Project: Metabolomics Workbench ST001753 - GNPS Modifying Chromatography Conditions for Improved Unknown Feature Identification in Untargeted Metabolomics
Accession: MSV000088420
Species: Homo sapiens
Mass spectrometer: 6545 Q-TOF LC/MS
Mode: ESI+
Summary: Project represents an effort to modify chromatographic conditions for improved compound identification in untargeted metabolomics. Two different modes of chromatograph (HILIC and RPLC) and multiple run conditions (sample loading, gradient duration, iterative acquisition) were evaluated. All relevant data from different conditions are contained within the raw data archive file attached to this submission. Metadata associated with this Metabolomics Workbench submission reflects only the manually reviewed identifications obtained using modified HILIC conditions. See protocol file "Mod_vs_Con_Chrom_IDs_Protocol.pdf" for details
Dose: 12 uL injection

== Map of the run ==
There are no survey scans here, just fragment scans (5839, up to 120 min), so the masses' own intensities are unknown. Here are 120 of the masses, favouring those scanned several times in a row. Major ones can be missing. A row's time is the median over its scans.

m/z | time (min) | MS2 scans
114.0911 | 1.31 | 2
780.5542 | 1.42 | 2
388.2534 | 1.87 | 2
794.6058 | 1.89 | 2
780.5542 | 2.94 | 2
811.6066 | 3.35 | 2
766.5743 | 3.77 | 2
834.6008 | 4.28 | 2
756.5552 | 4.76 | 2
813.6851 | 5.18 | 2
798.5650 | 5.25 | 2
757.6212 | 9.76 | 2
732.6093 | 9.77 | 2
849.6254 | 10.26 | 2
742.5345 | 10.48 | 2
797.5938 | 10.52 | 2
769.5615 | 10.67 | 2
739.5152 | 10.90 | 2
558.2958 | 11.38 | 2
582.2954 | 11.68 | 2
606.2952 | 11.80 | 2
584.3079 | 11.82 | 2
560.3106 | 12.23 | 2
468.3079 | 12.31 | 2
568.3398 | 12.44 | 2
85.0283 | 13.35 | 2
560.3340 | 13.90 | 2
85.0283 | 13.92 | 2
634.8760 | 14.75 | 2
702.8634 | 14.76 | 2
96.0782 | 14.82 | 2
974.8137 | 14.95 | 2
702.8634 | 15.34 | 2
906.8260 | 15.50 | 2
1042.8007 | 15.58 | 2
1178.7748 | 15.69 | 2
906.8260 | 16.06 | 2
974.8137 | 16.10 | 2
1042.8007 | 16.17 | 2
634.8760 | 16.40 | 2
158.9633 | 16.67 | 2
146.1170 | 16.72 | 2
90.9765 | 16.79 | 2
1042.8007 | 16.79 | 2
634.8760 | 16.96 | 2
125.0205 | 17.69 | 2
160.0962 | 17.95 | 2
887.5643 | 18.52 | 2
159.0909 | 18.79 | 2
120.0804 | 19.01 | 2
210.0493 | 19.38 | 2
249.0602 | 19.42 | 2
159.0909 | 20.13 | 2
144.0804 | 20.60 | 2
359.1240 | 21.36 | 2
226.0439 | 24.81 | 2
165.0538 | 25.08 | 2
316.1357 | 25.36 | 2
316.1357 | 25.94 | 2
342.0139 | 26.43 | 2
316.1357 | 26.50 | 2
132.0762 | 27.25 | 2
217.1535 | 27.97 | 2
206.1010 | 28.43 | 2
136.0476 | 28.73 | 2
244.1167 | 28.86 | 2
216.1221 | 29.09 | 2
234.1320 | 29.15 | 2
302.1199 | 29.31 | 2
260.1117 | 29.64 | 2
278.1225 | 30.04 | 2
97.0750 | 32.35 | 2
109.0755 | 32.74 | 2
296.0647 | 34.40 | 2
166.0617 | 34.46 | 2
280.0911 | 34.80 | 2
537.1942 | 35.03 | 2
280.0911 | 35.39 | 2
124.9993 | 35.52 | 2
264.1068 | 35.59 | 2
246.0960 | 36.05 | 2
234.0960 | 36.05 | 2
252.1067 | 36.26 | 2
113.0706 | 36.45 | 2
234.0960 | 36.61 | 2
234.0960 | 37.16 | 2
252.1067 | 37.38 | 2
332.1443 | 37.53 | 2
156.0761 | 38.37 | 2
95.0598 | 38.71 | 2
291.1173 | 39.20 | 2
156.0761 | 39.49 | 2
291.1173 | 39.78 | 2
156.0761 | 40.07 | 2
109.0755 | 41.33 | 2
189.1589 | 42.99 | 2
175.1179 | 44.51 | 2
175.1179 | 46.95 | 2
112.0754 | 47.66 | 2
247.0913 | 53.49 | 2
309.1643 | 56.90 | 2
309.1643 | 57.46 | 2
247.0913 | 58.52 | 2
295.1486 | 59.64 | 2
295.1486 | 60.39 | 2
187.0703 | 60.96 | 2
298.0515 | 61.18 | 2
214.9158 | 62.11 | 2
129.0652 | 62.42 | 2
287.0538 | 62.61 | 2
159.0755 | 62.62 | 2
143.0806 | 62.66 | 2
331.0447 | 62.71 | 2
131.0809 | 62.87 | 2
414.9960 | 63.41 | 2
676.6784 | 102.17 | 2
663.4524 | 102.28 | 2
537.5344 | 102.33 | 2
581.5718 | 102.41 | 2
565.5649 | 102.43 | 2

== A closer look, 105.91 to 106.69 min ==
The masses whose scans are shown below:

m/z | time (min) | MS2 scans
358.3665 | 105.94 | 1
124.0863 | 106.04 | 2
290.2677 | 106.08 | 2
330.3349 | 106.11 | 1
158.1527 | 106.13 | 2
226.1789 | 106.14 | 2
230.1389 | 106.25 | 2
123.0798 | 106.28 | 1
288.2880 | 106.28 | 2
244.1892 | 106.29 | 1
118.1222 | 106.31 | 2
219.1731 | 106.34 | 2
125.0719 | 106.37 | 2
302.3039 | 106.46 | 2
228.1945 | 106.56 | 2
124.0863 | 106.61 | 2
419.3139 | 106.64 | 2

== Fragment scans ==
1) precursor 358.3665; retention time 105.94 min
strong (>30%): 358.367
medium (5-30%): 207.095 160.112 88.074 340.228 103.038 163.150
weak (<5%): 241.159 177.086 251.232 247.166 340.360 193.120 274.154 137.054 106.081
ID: Tentative composition C22H48NO2+.

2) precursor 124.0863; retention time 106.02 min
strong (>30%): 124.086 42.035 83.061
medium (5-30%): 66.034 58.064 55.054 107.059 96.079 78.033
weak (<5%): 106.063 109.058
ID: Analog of 2,3,5-Trimethylpyrazine (Cc1cnc(C)c(C)n1); mass difference +0.9952, +N -CH. So [M+H]+ of C6H9N3. The link is tentative.
Annotated peaks: 42.035 C2H4N+ loss of C4H6N2; 55.054 C4H7+ loss of C2H3N3; 66.034 C4H4N+ loss of C2H6N2; 78.033 C5H4N+ loss of CH6N2; 83.061 C4H7N2+ loss of C2H3N; 124.086 C6H10N3+ precursor

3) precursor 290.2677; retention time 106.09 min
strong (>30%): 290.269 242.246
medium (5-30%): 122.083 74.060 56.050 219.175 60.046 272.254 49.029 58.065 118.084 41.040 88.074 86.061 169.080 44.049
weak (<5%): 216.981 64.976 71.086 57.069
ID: [M+H]+ of C16H35NO3; a weak lead is N,N-bis(2-hydroxyethyl)dodecan-1-amine oxide, CCCCCCCCCCCC[N+]([O-])(CCO)CCO or something close to it. (p = 0.51).
Annotated peaks: 41.040 C3H5+; 44.049 C2H6N+; 49.029 CH5O2+; 56.050 C3H6N+; 57.069 C4H9+; 58.065 C3H8N+; 71.086 C5H11+; 74.060 C3H8NO+; 242.246 C15H32NO+ loss of CH4O2; 290.269 C16H36NO3+ precursor
Structure candidates for C16H35NO3 [M+H]+, most likely first: 0.30 N,N-bis(2-hydroxyethyl)dodecan-1-amine oxide, CCCCCCCCCCCC[N+]([O-])(CCO)CCO; 0.70 none of these

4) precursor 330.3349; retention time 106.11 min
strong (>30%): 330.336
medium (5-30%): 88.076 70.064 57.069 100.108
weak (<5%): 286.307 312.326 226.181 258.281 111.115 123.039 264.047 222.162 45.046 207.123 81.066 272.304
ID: Tentative composition C20H44NO2+. A better scan would help confirm this.

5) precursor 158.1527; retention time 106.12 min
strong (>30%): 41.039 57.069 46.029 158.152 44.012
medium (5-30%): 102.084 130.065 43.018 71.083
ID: C9H20NO+; most likely C9H19NO as [M+H]+. No structure assigned. (p = 0.84).
Annotated peaks: 41.039 C3H5+; 43.018 C2H3O+; 46.029 CH4NO+; 57.069 C4H9+; 158.152 C9H20NO+ precursor

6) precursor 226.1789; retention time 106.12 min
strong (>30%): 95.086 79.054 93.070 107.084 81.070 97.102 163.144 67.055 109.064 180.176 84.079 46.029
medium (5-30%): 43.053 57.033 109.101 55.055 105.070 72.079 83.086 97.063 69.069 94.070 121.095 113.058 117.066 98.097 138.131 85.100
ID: C13H24NO2+; most likely C13H23NO2 as [M+H]+. No structure assigned. (p = 0.83).
Annotated peaks: 46.029 CH4NO+; 55.055 C4H7+; 57.033 C3H5O+; 67.055 C5H7+; 69.069 C5H9+; 79.054 C6H7+; 81.070 C6H9+; 83.086 C6H11+; 85.100 C6H13+; 93.070 C7H9+; 95.086 C7H11+; 97.102 C7H13+; 98.097 C6H12N+; 105.070 C8H9+; 107.084 C8H11+; 109.064 C7H9O+; 109.101 C8H13+

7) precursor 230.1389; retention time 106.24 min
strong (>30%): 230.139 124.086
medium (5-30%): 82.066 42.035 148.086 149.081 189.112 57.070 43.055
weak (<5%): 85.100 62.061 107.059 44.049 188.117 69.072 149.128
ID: Ion formula C12H16N5+; adduct and structure open. (p = 0.94). Class: Diazines.
Annotated peaks: 42.035 C2H4N+; 43.055 C3H7+; 44.049 C2H6N+; 57.070 C4H9+; 82.066 C5H8N+; 85.100 C6H13+; 124.086 C6H10N3+; 148.086 C8H10N3+ loss of C4H6N2; 149.081 C7H9N4+ loss of C5H7N; 188.117 C11H14N3+ loss of CH2N2; 189.112 C10H13N4+ loss of C2H3N; 230.139 C12H16N5+ precursor

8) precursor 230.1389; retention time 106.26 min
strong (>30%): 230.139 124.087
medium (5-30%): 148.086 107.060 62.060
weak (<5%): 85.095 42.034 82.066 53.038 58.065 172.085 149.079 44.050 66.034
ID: Ion formula C12H16N5+; adduct and structure open. (p = 0.94). Class: Diazines.
Annotated peaks: 42.034 C2H4N+; 44.050 C2H6N+; 53.038 C4H5+; 58.065 C3H8N+; 66.034 C4H4N+; 82.066 C5H8N+; 107.060 C6H7N2+; 124.087 C6H10N3+; 148.086 C8H10N3+ loss of C4H6N2; 230.139 C12H16N5+ precursor

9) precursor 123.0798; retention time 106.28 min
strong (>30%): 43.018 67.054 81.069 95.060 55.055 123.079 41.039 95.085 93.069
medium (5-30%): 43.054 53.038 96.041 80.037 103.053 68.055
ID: Ion formula C8H11O+; adduct and structure open. (p = 1.00).
Annotated peaks: 41.039 C3H5+ loss of C5H6O; 43.018 C2H3O+ loss of C6H8; 43.054 C3H7+ loss of C5H4O; 53.038 C4H5+ loss of C4H6O; 55.055 C4H7+ loss of C4H4O; 67.054 C5H7+ loss of C3H4O; 81.069 C6H9+ loss of C2H2O; 93.069 C7H9+ loss of CH2O; 95.085 C7H11+ loss of CO; 123.079 C8H11O+ precursor

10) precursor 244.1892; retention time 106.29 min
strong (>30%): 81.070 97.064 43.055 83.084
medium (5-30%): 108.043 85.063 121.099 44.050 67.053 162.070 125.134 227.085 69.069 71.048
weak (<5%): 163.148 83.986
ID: Ion formula C13H26NO3+; adduct and structure open. (p = 0.92).
Annotated peaks: 43.055 C3H7+; 44.050 C2H6N+; 69.069 C5H9+; 71.048 C4H7O+; 81.070 C6H9+; 97.064 C6H9O+; 163.148 C12H19+

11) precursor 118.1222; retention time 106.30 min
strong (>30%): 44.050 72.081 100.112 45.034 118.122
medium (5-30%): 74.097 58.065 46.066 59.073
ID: Putatively N,N-Diethylethanolamine (C6H15NO, [M+H]+): CCN(CC)CCO No standard was run, so an isomer is possible.
Annotated peaks: 44.050 C2H6N+ loss of C4H10O; 45.034 C2H5O+ loss of C4H11N; 46.066 C2H8N+ loss of C4H8O; 58.065 C3H8N+ loss of C3H8O; 72.081 C4H10N+ loss of C2H6O; 74.097 C4H12N+ loss of C2H4O; 100.112 C6H14N+ loss of H2O; 118.122 C6H16NO+ precursor

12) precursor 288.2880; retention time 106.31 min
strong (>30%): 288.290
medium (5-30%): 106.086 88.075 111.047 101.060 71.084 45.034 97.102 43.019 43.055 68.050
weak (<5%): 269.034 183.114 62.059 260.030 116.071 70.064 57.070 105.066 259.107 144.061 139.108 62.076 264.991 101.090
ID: Tentative composition C17H38NO2+. (p = 0.86).
Annotated peaks: 43.019 C2H3O+; 43.055 C3H7+; 45.034 C2H5O+; 57.070 C4H9+; 62.059 C2H8NO+; 68.050 C4H6N+; 71.084 C5H11+; 88.075 C4H10NO+; 97.102 C7H13+; 101.060 C5H9O2+; 106.086 C4H12NO2+; 288.290 C17H38NO2+ precursor
Structure candidates for C17H34O2 [M+NH4]+, most likely first: 0.26 FA 17:0, CCCCCCCCCCCCCCCCC(=O)O; 0.10 Methyl hexadecanoate, CCCCCCCCCCCCCCCC(=O)OC; 0.64 none of these

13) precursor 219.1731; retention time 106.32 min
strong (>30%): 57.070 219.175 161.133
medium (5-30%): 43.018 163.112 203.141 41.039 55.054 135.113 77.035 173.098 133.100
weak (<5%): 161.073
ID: C15H23O+; most likely C15H22O as [M+H]+. No structure assigned. (p = 0.94). Class: Benzene and substituted derivatives.
Annotated peaks: 41.039 C3H5+; 43.018 C2H3O+; 55.054 C4H7+; 57.070 C4H9+; 133.100 C10H13+ loss of C5H10O; 161.133 C12H17+ loss of C3H6O; 163.112 C11H15O+ loss of C4H8; 219.175 C15H23O+ precursor

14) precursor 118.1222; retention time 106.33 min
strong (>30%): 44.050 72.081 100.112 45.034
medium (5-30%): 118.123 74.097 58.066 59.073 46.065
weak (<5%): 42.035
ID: Neutral formula C6H15NO ([M+H]+); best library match N,N-Diethylethanolamine, SMILES CCN(CC)CCO.
Annotated peaks: 44.050 C2H6N+ loss of C4H10O; 45.034 C2H5O+ loss of C4H11N; 46.065 C2H8N+ loss of C4H8O; 58.066 C3H8N+ loss of C3H8O; 72.081 C4H10N+ loss of C2H6O; 74.097 C4H12N+ loss of C2H4O; 100.112 C6H14N+ loss of H2O; 118.123 C6H16NO+ precursor

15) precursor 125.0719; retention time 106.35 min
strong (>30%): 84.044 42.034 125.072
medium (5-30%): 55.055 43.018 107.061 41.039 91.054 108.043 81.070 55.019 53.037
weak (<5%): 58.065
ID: Ion formula C6H9N2O+; adduct and structure open. (p = 0.91).
Annotated peaks: 41.039 C3H5+ loss of C3H4N2O; 42.034 C2H4N+ loss of C4H5NO; 43.018 C2H3O+ loss of C4H6N2; 53.037 C4H5+ loss of C2H4N2O; 55.019 C3H3O+ loss of C3H6N2; 55.055 C4H7+ loss of C2H2N2O; 58.065 C3H8N+ loss of C3HNO; 84.044 C4H6NO+ loss of C2H3N; 107.061 C6H7N2+ loss of H2O; 108.043 C6H6NO+ loss of NH3; 125.072 C6H9N2O+ precursor

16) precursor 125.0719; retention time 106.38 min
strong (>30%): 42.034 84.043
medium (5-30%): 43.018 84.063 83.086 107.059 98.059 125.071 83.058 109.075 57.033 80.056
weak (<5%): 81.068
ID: Ion formula C6H9N2O+; adduct and structure open. (p = 0.91).
Annotated peaks: 42.034 C2H4N+ loss of C4H5NO; 43.018 C2H3O+ loss of C4H6N2; 57.033 C3H5O+ loss of C3H4N2; 84.043 C4H6NO+ loss of C2H3N; 98.059 C5H8NO+ loss of HCN; 125.071 C6H9N2O+ precursor

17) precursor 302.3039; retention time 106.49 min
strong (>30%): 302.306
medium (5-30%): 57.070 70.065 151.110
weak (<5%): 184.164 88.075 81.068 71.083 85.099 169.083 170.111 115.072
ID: C18H40NO2+; most likely C18H39NO2 as [M+H]+. No structure assigned. (p = 0.93).
Annotated peaks: 57.070 C4H9+; 70.065 C4H8N+; 88.075 C4H10NO+; 302.306 C18H40NO2+ precursor
Structure candidates, most likely first: 0.28 2,2'-(Tetradecylimino)diethanol, CCCCCCCCCCCCCCN(CCO)CCO as [M+H]+; 0.09 stearic acid, CCCCCCCCCCCCCCCCCC(=O)O as [M+NH4]+; 0.03 ethyl hexadecanoate, CCCCCCCCCCCCCCCC(=O)OCC as [M+NH4]+; 0.60 none of these

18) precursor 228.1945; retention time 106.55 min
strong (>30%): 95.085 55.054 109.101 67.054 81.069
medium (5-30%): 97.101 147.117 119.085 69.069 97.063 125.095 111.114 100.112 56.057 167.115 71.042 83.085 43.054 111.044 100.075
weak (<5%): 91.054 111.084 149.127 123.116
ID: Ion formula C13H26NO2+; adduct and structure open. (p = 0.98).
Annotated peaks: 43.054 C3H7+; 55.054 C4H7+; 67.054 C5H7+; 69.069 C5H9+; 81.069 C6H9+; 83.085 C6H11+; 91.054 C7H7+; 95.085 C7H11+; 97.101 C7H13+; 100.075 C5H10NO+; 100.112 C6H14N+; 109.101 C8H13+; 111.044 C6H7O2+; 119.085 C9H11+; 123.116 C9H15+; 125.095 C8H13O+; 147.117 C11H15+
Structure candidates for C13H25NO2 [M+H]+, most likely first: 0.18 13-aminotridec-8-enoic acid, NCCCCC=CCCCCCCC(=O)O; 0.82 none of these

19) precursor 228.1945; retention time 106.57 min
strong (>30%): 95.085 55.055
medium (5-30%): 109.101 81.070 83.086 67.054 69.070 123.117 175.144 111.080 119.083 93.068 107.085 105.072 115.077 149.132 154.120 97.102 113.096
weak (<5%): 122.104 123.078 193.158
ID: Ion formula C13H26NO2+; adduct and structure open. (p = 1.00).
Annotated peaks: 55.055 C4H7+; 67.054 C5H7+; 69.070 C5H9+; 81.070 C6H9+; 83.086 C6H11+; 95.085 C7H11+; 97.102 C7H13+; 107.085 C8H11+; 109.101 C8H13+; 111.080 C7H11O+; 113.096 C7H13O+; 123.117 C9H15+; 149.132 C11H17+; 193.158 C13H21O+ loss of H2O + NH3

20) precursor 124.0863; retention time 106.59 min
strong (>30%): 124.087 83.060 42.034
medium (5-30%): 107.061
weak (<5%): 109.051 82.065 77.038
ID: Ion formula C6H10N3+; adduct and structure open. (p = 1.00).
Annotated peaks: 42.034 C2H4N+ loss of C4H6N2; 82.065 C5H8N+ loss of CH2N2; 83.060 C4H7N2+ loss of C2H3N; 107.061 C6H7N2+ loss of NH3; 124.087 C6H10N3+ precursor

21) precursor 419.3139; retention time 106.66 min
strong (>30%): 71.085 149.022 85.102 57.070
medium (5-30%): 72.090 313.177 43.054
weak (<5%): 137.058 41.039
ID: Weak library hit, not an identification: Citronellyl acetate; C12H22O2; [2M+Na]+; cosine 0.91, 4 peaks. Ranked ion formulas (unconfirmed): C26H43O4+ 0.82. Top candidate: [M+H]+ of C26H42O4. If C26H43O4+: assigned product ions: 149.022 C8H5O3+, 85.102 C6H13+, 71.085 C5H11+, 57.070 C4H9+, 43.054 C3H7+, 41.039 C3H5+.

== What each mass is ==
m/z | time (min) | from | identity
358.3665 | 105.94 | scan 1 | tentatively C22H48NO2+
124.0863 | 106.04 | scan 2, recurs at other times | probably C6H9N3 [M+H]+ (perhaps background, or a peak's tail)
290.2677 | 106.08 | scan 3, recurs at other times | tentatively N,N-bis(2-hydroxyethyl)dodecan-1-amine oxide or an isomer, C16H35NO3 [M+H]+, usually a lab contaminant (perhaps background, or a peak's tail)
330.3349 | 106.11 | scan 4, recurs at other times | tentatively C20H44NO2+ (perhaps background, or a peak's tail)
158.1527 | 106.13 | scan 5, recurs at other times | probably C9H19NO [M+H]+ (perhaps background, or a peak's tail)
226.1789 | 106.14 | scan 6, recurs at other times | probably C13H23NO2 [M+H]+ (perhaps background, or a peak's tail)
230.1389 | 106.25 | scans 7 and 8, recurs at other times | C12H16N5+ (perhaps background, or a peak's tail)
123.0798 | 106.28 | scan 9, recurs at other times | C8H11O+ (perhaps background, or a peak's tail)
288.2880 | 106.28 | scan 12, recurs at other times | tentatively C17H38NO2+ (perhaps background, or a peak's tail)
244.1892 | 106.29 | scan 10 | C13H26NO3+
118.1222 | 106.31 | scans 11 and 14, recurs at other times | putatively N,N-Diethylethanolamine, C6H15NO [M+H]+, usually a lab contaminant (perhaps background, or a peak's tail)
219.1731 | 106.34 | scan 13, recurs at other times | probably C15H22O [M+H]+ (perhaps background, or a peak's tail)
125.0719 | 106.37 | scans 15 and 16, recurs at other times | C6H9N2O+ (perhaps background, or a peak's tail)
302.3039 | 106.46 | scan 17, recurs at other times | probably C18H39NO2 [M+H]+ (perhaps background, or a peak's tail)
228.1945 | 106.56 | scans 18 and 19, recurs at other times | C13H26NO2+ (perhaps background, or a peak's tail)
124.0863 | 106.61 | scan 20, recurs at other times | C6H10N3+ (perhaps background, or a peak's tail)
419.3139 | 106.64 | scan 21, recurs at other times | no label (perhaps background, or a peak's tail)